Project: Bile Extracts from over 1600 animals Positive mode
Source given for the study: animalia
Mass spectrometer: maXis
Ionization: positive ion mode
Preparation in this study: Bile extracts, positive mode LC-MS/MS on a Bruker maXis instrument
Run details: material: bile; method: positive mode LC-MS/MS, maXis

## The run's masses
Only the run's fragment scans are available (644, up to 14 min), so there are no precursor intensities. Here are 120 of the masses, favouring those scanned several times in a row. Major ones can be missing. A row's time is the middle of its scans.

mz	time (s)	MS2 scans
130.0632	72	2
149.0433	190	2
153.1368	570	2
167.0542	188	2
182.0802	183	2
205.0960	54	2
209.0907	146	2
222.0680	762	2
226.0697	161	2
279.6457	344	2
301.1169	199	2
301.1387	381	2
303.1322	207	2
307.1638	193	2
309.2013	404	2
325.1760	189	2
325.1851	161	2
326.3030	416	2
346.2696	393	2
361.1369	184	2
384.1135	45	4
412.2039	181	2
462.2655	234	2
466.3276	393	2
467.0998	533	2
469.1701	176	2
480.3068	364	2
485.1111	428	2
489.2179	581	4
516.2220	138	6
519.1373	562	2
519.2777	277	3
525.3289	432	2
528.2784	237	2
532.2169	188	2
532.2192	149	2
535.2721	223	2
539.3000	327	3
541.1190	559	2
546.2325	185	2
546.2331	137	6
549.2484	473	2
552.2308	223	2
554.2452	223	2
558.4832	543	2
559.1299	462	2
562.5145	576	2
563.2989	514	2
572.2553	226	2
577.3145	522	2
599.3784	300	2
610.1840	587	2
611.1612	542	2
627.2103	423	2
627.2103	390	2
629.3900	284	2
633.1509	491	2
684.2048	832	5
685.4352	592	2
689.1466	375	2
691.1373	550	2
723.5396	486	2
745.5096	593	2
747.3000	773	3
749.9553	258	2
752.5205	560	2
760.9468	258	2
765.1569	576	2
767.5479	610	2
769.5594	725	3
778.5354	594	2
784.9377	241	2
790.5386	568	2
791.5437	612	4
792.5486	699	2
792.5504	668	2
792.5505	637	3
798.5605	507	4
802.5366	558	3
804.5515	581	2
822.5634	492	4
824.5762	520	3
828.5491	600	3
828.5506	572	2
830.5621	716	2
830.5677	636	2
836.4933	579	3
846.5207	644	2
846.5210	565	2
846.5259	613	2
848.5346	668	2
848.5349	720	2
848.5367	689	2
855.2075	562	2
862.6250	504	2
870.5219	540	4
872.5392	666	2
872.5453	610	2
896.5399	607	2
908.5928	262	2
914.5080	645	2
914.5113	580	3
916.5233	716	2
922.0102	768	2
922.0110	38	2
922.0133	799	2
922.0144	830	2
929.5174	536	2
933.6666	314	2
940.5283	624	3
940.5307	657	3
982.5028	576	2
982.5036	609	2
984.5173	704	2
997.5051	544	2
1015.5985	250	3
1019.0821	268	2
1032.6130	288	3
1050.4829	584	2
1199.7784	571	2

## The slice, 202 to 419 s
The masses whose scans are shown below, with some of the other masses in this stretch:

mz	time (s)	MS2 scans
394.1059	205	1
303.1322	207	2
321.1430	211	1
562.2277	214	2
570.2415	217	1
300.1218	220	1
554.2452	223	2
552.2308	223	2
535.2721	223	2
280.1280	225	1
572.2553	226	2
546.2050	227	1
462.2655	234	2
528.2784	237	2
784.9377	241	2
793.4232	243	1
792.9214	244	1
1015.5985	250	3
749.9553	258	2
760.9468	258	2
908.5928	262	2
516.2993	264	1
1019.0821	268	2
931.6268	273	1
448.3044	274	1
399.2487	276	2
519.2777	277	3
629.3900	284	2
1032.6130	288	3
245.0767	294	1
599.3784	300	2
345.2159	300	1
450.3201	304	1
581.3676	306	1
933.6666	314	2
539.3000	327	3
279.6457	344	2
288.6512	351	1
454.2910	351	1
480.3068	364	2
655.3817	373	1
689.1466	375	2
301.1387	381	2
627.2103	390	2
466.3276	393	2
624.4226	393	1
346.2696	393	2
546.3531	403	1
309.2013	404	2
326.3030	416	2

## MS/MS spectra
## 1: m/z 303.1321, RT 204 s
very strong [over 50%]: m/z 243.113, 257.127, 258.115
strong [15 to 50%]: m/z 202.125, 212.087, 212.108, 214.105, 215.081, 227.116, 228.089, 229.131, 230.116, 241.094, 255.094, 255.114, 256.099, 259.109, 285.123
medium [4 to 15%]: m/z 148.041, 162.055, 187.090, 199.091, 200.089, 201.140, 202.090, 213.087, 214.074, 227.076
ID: Best ion formula, uncertain: C16H19N2O4+. Confidence 0.56.
Peak assignments:
  162.055 = C9H8NO2+
  200.089 = C9H14NO4+
  214.105 = C10H16NO4+ (loss of C6H3N)
  215.081 = C12H11N2O2+ (loss of C4H8O2)
  227.116 = C14H15N2O+ (loss of C2H4O3)
  229.131 = C14H17N2O+ (loss of C2H2O3)
  230.116 = C14H16NO2+ (loss of C2H3NO2)
  241.094 = C14H13N2O2+ (loss of C2H6O2)
  243.113 = C14H15N2O2+ (loss of C2H4O2)
  257.127 = C15H17N2O2+ (loss of CH2O2)
  285.123 = C16H17N2O3+ (loss of H2O)

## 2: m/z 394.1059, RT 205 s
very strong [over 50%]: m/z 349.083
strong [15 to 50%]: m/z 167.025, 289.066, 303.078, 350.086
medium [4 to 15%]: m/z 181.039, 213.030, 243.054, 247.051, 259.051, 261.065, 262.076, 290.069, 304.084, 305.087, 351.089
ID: Best ion formula, uncertain: C17H20N3O6S+. Confidence 0.59.
Peak assignments:
  167.025 = C7H7N2OS+
  247.051 = C12H11N2O2S+
  259.051 = C13H11N2O2S+
  290.069 = C11H16NO6S+
  303.078 = C15H15N2O3S+ (loss of C2H5NO3)
  349.083 = C16H17N2O5S+ (loss of CH3NO)

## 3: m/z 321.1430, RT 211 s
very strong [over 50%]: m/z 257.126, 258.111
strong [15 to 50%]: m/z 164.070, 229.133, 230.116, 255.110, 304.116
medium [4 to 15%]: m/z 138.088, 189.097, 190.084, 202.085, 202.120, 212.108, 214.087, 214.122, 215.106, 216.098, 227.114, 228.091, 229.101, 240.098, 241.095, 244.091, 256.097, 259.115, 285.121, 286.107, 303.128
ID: Likely formula C16H20N2O5 ([M+H]+, ion C16H21N2O5+). Confidence 0.78.
Peak assignments:
  164.070 = C9H10NO2+
  190.084 = C11H12NO2+
  202.085 = C12H12NO2+
  202.120 = C13H16NO+
  214.122 = C14H16NO+
  215.106 = C14H15O2+
  229.133 = C14H17N2O+ (loss of C2H4O4)
  230.116 = C14H16NO2+ (loss of C2H5NO3)
  241.095 = C14H13N2O2+
  255.110 = C15H15N2O2+
  256.097 = C15H14NO3+
  257.126 = C15H17N2O2+ (loss of CH2O2 + H2O)
  258.111 = C15H16NO3+ (loss of CH5NO2)
  285.121 = C16H17N2O3+ (loss of 2 H2O)
  286.107 = C16H16NO4+ (loss of H2O + NH3)
  304.116 = C16H18NO5+ (loss of NH3)

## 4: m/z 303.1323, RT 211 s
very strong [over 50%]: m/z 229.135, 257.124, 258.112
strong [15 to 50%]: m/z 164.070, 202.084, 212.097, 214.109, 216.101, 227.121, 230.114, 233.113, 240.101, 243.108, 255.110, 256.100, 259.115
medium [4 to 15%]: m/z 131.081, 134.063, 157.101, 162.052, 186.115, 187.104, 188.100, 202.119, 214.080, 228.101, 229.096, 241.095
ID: Elutes with scan 3, and together they fit one molecule, C16H20N2O5, as [M+H]+ there and [M+H-H2O]+ here. That would make the ion C16H19N2O4+.
Peak assignments:
  131.081 = C5H11N2O2+
  157.101 = C12H13+
  162.052 = C9H8NO2+
  164.070 = C9H10NO2+
  202.084 = C12H12NO2+
  216.101 = C13H14NO2+ (loss of C3H5NO2)
  228.101 = C14H14NO2+ (loss of C2H5NO2)
  229.096 = C13H13N2O2+ (loss of C3H6O2)
  230.114 = C14H16NO2+ (loss of C2H3NO2)
  233.113 = C14H17O3+ (loss of C2H2N2O)
  240.101 = C15H14NO2+ (loss of CH5NO2)
  241.095 = C14H13N2O2+ (loss of C2H6O2)
  255.110 = C15H15N2O2+ (loss of CH4O2)
  258.112 = C15H16NO3+ (loss of CH3NO)

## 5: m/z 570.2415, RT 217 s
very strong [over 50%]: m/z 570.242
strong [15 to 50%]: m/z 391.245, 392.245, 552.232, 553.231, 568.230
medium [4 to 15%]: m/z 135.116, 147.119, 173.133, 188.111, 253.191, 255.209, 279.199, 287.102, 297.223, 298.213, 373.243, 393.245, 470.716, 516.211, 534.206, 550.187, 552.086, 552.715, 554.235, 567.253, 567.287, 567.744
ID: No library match. No confident formula. Precursor loses H2O to 552.232, 3 H2O to 516.211. Low-mass fragments fit 135.116 C10H15+.

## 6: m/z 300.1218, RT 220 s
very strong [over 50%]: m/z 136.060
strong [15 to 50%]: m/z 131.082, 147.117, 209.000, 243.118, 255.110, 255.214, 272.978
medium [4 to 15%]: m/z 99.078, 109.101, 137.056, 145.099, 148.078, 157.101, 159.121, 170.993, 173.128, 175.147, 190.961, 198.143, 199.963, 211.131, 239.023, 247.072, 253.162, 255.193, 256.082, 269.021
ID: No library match. No confident formula. Low-mass fragments fit 157.101 C12H13+, 109.101 C8H13+.

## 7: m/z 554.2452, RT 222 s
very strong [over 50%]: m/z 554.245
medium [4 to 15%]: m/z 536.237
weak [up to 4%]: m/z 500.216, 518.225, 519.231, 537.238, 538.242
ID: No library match. Tentative formulas, best first: C29H36N3O8+ 0.09. Precursor loses 2 H2O to 518.225.

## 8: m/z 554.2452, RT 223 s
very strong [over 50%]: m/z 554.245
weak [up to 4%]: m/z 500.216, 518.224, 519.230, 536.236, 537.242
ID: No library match. Tentative formulas, best first: C29H36N3O8+ 0.10. Precursor loses H2O to 536.236, 2 H2O to 518.224.

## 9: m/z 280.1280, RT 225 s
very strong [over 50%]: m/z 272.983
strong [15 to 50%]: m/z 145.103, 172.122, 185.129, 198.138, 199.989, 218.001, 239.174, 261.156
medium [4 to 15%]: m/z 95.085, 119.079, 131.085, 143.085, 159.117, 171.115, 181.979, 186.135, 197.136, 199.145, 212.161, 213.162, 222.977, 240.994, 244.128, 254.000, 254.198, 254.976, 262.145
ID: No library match. No confident formula. Low-mass fragments fit 119.079 C4H11N2O2+, 95.085 C7H11+.

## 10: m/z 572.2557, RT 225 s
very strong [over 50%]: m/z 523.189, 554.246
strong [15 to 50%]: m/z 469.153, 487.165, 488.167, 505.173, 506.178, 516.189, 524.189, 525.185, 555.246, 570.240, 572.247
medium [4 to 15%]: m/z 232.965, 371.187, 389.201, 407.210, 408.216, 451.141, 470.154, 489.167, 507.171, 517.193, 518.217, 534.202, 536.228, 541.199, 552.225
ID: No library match. No confident formula. Precursor loses H2O to 554.246, C4H8 to 516.189.

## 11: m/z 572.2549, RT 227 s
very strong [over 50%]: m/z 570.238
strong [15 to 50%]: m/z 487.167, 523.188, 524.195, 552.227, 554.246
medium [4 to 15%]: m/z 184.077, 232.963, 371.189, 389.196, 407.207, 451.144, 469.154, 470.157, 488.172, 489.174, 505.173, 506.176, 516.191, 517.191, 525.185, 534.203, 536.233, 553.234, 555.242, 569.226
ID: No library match. No confident formula. Precursor loses C4H8 to 516.191.

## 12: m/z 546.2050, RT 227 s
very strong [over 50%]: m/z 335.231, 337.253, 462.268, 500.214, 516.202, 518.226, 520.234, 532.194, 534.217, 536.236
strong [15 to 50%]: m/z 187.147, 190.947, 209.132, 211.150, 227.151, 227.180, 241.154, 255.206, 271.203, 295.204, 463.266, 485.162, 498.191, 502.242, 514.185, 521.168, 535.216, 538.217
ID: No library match. No confident formula.

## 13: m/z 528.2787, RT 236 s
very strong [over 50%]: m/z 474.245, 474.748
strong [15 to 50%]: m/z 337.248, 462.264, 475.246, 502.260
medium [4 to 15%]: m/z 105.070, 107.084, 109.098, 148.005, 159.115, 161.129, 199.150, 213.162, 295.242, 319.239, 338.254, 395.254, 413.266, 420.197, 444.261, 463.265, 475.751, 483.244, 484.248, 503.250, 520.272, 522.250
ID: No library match. No confident formula. Precursor loses 3 H2O to 474.245. Low-mass fragments fit 107.084 C8H11+, 105.070 C8H9+.

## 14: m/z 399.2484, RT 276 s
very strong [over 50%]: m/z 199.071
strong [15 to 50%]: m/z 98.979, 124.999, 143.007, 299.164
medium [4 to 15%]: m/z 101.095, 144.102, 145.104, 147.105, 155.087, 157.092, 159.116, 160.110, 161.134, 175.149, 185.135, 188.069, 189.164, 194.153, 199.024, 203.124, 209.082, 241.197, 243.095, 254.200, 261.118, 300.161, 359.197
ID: [M+H]+ of C18H39O7P; best candidate, uncertain: Tri(butoxyethyl)phosphate, CCCCOCCOP(=O)(OCCOCCCC)OCCOCCCC. Confidence 0.58. Class: Organic phosphoric acids and derivatives.
Candidates for C18H39O7P [M+H]+, with the chance of each:
  Tri(butoxyethyl)phosphate, CCCCOCCOP(=O)(OCCOCCCC)OCCOCCCC (0.62)
  tris[1-(2-methylpropoxy)ethyl] phosphate, CC(C)COC(C)OP(=O)(OC(C)OCC(C)C)OC(C)OCC(C)C (0.05)
  none of these (0.33)
Peak assignments:
  101.095 = C6H13O+
  124.999 = C2H6O4P+
  159.116 = C12H15+
  199.071 = C6H16O5P+

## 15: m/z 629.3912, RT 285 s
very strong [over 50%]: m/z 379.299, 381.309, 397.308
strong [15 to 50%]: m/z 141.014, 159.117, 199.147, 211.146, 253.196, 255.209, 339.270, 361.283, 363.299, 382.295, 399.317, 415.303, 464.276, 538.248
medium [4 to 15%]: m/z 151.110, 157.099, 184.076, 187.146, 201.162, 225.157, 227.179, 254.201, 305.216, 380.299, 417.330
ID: Ion formula C33H57O11+; adduct and structure open. A better scan would help confirm this.

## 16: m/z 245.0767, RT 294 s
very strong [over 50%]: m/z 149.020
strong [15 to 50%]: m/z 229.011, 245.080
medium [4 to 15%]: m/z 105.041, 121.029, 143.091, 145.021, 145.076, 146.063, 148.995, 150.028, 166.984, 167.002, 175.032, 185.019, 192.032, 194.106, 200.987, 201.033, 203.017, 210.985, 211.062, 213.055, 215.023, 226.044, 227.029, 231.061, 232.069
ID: [M+Na]+ of C12H14O4; best candidate, uncertain: Diethyl phthalate, CCOC(=O)c1ccccc1C(=O)OCC. Confidence 0.58. Class: Benzene and substituted derivatives.
Candidates for C12H14O4 [M+Na]+, with the chance of each:
  Diethyl phthalate, CCOC(=O)c1ccccc1C(=O)OCC (0.58)
  propyl 2-acetyloxybenzoate, CCCOC(=O)c1ccccc1OC(C)=O (0.04)
  none of these (0.38)
Peak assignments:
  149.020 = C6H6NaO3+ (loss of C6H8O)
  185.019 = C9H6NaO3+ (loss of C3H8O)
  231.061 = C11H12NaO4+ (loss of CH2)

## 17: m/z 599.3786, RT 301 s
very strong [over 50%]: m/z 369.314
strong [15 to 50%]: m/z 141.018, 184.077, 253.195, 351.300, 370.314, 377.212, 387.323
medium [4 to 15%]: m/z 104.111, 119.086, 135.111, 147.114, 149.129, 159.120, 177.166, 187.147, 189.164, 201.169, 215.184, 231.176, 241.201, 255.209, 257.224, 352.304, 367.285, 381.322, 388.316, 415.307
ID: Best ion formula, uncertain: C32H55O10+. Confidence 0.79. Class: Steroids and steroid derivatives.
Candidates for C32H54O10 [M+H]+, with the chance of each:
  CC(O)CCCC(C)C1CCC2C3C(O)CC4CC(OC5OC(C(=O)O)C(O)C(O)C5O)CCC4(C)C3CC(O)C12C (in silico) (0.10)
  none of these (0.90)
Peak assignments:
  141.018 = C6H5O4+
  187.147 = C14H19+
  189.164 = C14H21+
  253.195 = C19H25+
  255.209 = C19H27+
  257.224 = C19H29+
  369.314 = C26H41O+
  377.212 = C18H33O8+
  387.323 = C26H43O2+

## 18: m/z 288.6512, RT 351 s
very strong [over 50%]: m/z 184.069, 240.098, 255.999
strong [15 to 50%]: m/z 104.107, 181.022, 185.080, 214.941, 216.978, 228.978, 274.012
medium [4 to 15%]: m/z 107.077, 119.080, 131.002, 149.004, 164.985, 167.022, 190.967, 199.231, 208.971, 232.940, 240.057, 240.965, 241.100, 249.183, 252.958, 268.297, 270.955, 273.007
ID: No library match. No confident formula.

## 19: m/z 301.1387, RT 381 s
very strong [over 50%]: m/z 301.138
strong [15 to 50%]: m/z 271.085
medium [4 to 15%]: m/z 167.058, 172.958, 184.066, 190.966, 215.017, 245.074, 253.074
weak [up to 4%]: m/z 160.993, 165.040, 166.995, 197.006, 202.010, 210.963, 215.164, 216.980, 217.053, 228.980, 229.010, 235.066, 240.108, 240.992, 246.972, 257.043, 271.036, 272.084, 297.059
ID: Best ion formula, uncertain: C16H22NaO4+. A better scan would help confirm this.

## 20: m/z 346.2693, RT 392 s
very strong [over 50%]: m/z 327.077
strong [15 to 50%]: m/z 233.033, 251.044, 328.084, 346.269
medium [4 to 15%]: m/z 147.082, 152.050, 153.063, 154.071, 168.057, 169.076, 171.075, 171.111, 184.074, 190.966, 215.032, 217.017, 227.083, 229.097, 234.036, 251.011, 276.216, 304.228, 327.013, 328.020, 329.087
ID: Ion formula C20H37NNaO2+; adduct and structure open. This ion alone may not settle the call. Some main peaks are unassigned, so the spectrum may be mixed.

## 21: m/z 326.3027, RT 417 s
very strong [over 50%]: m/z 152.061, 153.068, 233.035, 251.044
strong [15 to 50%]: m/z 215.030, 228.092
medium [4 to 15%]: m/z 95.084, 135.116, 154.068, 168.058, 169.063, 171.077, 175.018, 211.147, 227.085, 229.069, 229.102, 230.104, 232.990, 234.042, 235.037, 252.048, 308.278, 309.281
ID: Best ion formula, uncertain: C20H40NO2+. Some main peaks are unassigned, so the spectrum may be mixed.

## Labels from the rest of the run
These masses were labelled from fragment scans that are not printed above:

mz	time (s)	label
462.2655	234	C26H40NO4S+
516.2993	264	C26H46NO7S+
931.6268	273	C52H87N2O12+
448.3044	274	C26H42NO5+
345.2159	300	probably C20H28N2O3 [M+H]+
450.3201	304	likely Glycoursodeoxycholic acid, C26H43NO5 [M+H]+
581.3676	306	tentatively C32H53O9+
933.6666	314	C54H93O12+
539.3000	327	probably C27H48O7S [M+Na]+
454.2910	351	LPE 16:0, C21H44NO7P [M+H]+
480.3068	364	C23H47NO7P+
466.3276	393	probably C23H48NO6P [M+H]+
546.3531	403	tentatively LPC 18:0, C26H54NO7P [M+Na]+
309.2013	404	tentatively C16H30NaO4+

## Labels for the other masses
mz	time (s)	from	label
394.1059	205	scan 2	tentatively C17H20N3O6S+
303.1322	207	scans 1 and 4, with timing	probably [M+H-H2O]+ of the molecule that gives 321.1430 (C16H20N2O5)
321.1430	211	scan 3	probably C16H20N2O5 [M+H]+
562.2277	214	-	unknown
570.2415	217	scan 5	unknown
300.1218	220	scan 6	unknown
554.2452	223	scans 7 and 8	unknown
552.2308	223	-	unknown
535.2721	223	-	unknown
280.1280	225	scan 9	unknown
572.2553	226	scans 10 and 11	unknown
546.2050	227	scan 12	unknown
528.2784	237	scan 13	unknown
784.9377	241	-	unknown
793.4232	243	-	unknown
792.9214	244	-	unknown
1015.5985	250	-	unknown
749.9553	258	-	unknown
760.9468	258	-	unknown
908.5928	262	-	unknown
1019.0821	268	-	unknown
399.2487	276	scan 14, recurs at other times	tentatively Tri(butoxyethyl)phosphate, C18H39O7P [M+H]+, usually a lab contaminant (perhaps background, or a peak's tail)
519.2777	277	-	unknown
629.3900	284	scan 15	probably C33H57O11+
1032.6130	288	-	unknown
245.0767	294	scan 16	tentatively Diethyl phthalate, C12H14O4 [M+Na]+, usually a lab contaminant
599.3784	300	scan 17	tentatively C32H55O10+
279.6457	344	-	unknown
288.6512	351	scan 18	unknown
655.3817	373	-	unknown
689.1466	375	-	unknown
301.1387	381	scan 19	tentatively C16H22NaO4+
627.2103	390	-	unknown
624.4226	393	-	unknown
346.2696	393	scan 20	probably C20H37NNaO2+ (the spectrum may be mixed)
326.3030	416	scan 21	tentatively C20H40NO2+ (the spectrum may be mixed)

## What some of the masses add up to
- At 211 s, 2 masses probably come from one molecule, C16H20N2O5: 321.1430 [M+H]+ and 303.1322 [M+H-H2O]+.